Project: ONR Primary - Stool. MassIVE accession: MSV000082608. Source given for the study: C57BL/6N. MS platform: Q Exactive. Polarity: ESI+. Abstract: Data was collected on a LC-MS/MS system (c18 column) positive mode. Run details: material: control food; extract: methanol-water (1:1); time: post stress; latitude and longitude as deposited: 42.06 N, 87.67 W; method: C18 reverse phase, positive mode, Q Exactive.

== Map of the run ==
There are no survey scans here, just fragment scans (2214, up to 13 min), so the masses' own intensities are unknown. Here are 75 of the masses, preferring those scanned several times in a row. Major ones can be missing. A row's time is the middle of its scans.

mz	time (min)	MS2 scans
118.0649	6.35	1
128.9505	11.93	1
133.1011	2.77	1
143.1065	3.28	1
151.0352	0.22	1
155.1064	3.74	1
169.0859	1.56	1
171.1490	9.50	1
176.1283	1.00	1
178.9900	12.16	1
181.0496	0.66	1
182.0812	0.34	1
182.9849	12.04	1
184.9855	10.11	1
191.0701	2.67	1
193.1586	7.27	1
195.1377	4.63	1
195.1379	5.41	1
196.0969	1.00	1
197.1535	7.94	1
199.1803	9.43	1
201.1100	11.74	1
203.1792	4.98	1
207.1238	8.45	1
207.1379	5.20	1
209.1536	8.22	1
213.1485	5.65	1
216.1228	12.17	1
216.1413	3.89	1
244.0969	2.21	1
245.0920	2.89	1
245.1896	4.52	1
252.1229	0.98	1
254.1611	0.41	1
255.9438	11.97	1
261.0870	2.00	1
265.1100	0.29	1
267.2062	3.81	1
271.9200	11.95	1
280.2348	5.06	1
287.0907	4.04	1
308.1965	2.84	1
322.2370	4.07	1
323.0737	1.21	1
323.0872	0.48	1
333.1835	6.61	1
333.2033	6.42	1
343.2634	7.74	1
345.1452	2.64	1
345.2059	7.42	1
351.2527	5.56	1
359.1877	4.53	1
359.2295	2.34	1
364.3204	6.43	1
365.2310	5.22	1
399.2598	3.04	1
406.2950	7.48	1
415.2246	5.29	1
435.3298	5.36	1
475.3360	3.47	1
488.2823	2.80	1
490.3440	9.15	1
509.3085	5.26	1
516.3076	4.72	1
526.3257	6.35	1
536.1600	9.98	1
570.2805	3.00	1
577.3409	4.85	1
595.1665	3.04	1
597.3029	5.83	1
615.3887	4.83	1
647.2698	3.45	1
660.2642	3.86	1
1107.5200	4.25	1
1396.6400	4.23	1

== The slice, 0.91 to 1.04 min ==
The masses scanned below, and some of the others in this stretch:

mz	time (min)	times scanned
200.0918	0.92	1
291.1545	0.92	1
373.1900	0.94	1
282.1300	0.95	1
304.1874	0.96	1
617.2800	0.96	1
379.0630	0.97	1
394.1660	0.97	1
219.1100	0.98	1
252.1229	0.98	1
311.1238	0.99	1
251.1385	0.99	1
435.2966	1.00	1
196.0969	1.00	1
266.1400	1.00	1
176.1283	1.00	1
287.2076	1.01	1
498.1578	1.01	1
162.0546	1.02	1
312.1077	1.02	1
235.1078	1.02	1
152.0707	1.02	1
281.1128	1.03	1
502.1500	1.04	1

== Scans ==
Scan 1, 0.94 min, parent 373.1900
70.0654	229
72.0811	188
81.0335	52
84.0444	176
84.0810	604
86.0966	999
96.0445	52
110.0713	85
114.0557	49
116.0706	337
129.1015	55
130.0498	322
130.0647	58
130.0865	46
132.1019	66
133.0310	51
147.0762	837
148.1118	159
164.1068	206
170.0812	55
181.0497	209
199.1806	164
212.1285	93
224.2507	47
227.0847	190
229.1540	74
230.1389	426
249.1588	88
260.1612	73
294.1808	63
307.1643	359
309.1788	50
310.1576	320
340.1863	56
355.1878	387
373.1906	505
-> Tentative composition C16H29N4O4S+. Confidence 0.55.

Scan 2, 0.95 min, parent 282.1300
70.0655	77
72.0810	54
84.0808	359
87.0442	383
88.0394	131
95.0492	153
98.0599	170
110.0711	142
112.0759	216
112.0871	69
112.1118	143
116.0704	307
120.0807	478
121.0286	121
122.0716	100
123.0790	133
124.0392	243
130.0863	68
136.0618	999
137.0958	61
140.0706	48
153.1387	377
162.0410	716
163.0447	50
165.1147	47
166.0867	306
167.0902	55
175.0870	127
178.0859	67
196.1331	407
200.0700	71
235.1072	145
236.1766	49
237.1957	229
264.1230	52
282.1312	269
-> Small ions: 162.0410 C6H4N5O+, 136.0618 C5H6N5+, 120.0807 C8H10N+, 87.0442 C4H7O2+, 84.0808 C5H10N+. Often a marker: 136.0618 (protonated adenine), 120.0807 (phenylalanine immonium), 84.0808 (lysine or pipecolate immonium); isomers are possible. Formula: undetermined. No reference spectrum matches.

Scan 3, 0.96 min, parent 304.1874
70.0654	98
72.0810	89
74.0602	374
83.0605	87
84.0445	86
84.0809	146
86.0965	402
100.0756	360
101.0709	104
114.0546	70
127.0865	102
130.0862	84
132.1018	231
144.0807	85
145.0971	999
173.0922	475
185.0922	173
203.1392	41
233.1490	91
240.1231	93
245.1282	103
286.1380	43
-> Ion C13H26N3O5+, likely [M+H]+ of C13H25N3O5; structure open. Confidence 0.96.
Structure candidates for C13H25N3O5 [M+H]+, most likely first:
  Thr-Ala-Ile, CCC(C)C(NC(=O)C(C)NC(=O)C(N)C(C)O)C(=O)O (8%)
  Thr-Ala-Leu, CC(C)CC(NC(=O)C(C)NC(=O)C(N)C(C)O)C(=O)O (5%)
  Ala-Thr-Ile, CCC(C)C(NC(=O)C(NC(=O)C(C)N)C(C)O)C(=O)O (3%)
  something else (84%)

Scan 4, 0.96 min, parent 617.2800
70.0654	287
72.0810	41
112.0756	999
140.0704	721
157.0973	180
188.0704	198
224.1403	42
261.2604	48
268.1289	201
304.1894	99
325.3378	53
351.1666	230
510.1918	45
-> Ion C25H41N6O12+, likely [M+H]+ of C25H40N6O12; structure open. Confidence 0.96. Likely class: Polypeptides.
Structure candidates for C25H40N6O12 [M+H]+, most likely first:
  CC(=O)N1CCCC1C(=O)NC(CCC(N)=O)C(=O)NC(C(=O)NC(CCC(=O)O)C(=O)NC(C(=O)O)C(C)O)C(C)O (in silico) (19%)
  something else (81%)

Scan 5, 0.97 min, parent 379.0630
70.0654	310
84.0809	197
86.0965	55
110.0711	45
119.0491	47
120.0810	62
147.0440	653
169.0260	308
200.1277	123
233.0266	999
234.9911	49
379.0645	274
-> Small ions: 120.0810 C8H10N+, 86.0965 C5H12N+, 84.0809 C5H10N+, 70.0654 C4H8N+. Often a marker: 84.0809 (lysine or pipecolate immonium), 70.0654 (proline immonium); isomers are possible. Formula candidates: C9H17N4NaO9P+, score 0.08. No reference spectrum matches.

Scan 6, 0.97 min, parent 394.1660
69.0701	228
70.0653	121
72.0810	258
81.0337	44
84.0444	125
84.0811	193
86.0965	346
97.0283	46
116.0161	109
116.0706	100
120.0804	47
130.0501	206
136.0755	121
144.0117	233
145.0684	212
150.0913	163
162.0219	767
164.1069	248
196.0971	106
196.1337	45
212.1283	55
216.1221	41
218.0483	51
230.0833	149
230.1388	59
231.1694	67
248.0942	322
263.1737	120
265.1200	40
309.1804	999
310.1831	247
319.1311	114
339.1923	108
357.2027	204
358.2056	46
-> Small ions: 164.1069 C10H14NO+, 130.0501 C5H8NO3+, 86.0965 C5H12N+, 72.0810 C4H10N+, 69.0701 C5H9+. Often a marker: 86.0965 (leucine or isoleucine immonium); isomers are possible. Formula: undetermined. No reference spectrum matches.

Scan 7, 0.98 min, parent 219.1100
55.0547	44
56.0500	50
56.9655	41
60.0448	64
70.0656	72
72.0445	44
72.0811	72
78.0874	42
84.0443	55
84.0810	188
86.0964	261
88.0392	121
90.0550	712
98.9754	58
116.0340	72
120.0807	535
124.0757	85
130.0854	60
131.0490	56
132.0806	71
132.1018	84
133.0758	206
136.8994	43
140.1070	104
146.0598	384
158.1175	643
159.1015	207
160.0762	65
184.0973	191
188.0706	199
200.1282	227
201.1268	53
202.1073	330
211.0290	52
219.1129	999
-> Small ions: 159.1015 C8H15O3+, 158.1175 C8H16NO2+, 120.0807 C8H10N+, 90.0550 C3H8NO2+, 86.0964 C5H12N+. Often a marker: 120.0807 (phenylalanine immonium), 86.0964 (leucine or isoleucine immonium); isomers are possible. Formula: undetermined. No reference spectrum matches.

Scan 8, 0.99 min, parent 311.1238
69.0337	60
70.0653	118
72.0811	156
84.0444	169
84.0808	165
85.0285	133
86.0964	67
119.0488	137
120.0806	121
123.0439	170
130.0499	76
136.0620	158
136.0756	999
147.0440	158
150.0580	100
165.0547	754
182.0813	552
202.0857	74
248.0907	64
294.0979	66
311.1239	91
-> C14H18N2O6, [M+H]+: Glutamyltyrosine or an isomer (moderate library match). NC(CCC(O)=NC(Cc1ccc(O)cc1)C(=O)O)C(=O)O. Compound class: Carboxylic acids and derivatives.

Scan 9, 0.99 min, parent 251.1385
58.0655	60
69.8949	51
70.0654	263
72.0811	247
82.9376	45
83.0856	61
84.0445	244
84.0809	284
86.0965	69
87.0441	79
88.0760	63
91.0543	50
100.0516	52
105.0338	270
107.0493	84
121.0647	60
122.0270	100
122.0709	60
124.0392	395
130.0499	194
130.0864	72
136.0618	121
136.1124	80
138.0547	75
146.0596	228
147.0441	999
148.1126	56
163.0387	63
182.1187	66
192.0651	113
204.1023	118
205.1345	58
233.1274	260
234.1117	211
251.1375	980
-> Ion C13H19N2O3+, likely [M+H]+ of C13H18N2O3; structure open. Confidence 0.73.

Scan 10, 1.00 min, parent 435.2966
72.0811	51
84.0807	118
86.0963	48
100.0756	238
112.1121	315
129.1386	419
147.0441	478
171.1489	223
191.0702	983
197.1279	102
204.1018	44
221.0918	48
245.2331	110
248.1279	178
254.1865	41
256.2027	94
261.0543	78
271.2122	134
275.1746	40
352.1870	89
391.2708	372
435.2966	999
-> Best formula C23H38N4O4 as [M+H]+; not identified further.

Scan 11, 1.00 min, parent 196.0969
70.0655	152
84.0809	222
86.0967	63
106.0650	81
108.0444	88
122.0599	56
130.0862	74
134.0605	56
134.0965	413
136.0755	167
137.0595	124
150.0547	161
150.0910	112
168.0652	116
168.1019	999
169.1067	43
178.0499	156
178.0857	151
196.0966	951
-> Composition C10H14NO3+; not identified further. Confidence 1.00.

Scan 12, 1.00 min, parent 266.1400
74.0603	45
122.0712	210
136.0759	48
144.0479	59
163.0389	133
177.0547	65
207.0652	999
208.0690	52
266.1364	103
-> Ion C14H20NO4+, likely [M]+ of C14H20NO4; structure open. Confidence 0.84.
Structure candidates for C14H20NO4 [M]+, most likely first:
  Caffeoylcholine, C[N+](C)(C)CCOC(=O)C=Cc1ccc(O)c(O)c1 (31%)
  something else (69%)

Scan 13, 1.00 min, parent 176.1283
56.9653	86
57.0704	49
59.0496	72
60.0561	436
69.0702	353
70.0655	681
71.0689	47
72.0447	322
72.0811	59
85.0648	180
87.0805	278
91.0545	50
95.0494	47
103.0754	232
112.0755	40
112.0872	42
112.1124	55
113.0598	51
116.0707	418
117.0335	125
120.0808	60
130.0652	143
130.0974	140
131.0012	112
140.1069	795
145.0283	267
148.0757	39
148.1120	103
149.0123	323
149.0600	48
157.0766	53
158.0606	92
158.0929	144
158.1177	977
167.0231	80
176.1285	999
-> Ion C8H18NO3+, likely [M+H]+ of C8H17NO3; structure open. Confidence 0.99.

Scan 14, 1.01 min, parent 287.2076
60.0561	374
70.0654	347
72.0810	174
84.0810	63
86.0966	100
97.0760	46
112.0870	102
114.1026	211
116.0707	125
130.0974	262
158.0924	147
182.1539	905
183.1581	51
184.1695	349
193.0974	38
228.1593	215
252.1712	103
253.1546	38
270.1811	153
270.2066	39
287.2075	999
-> Ion C13H27N4O3+, likely [M+H]+ of C13H26N4O3; structure open. Confidence 0.98. Likely class: Carboxylic acids and derivatives.

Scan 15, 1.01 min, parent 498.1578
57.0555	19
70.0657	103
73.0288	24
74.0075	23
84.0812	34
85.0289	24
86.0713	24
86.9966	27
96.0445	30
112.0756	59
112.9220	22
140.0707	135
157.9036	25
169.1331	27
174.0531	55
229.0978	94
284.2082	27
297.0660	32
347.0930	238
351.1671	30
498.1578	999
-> Neutral losses: C12H20O10 to 174.0531. Tentative composition C20H29NNaO12+. Confidence 0.60.
Structure candidates for C20H29NO12 [M+Na]+, most likely first:
  CC(=O)Nc1ccc(OC2OC(CO)C(OC3OC(CO)C(O)C(O)C3O)C(O)C2O)cc1 (9%)
  NC(=O)C(OC1OC(COC2OC(CO)C(O)C(O)C2O)C(O)C(O)C1O)c1ccccc1 (7%)
  CC(=O)Nc1ccc(OC2OC(COC3OC(CO)C(O)C(O)C3O)C(O)C(O)C2O)cc1 (in silico) (3%)
  something else (81%)

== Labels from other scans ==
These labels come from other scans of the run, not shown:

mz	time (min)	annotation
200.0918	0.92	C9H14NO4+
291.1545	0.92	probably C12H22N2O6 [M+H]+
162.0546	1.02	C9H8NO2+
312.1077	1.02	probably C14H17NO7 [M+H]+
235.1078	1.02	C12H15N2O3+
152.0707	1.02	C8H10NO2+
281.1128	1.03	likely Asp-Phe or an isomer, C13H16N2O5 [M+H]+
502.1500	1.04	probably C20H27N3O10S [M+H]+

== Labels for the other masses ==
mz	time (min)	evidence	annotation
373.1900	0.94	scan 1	tentatively C16H29N4O4S+
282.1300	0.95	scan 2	not assigned
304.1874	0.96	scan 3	probably C13H25N3O5 [M+H]+
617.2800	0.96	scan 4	probably C25H40N6O12 [M+H]+
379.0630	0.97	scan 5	not assigned
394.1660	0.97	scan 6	not assigned
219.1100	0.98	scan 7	not assigned
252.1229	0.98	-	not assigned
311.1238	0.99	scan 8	tentatively Glutamyltyrosine or an isomer, C14H18N2O6 [M+H]+
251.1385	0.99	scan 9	probably C13H18N2O3 [M+H]+
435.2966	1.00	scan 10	probably C23H38N4O4 [M+H]+
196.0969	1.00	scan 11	C10H14NO3+
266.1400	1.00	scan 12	probably C14H20NO4 [M]+
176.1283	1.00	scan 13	probably C8H17NO3 [M+H]+
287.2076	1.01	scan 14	probably C13H26N4O3 [M+H]+
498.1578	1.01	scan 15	tentatively C20H29NNaO12+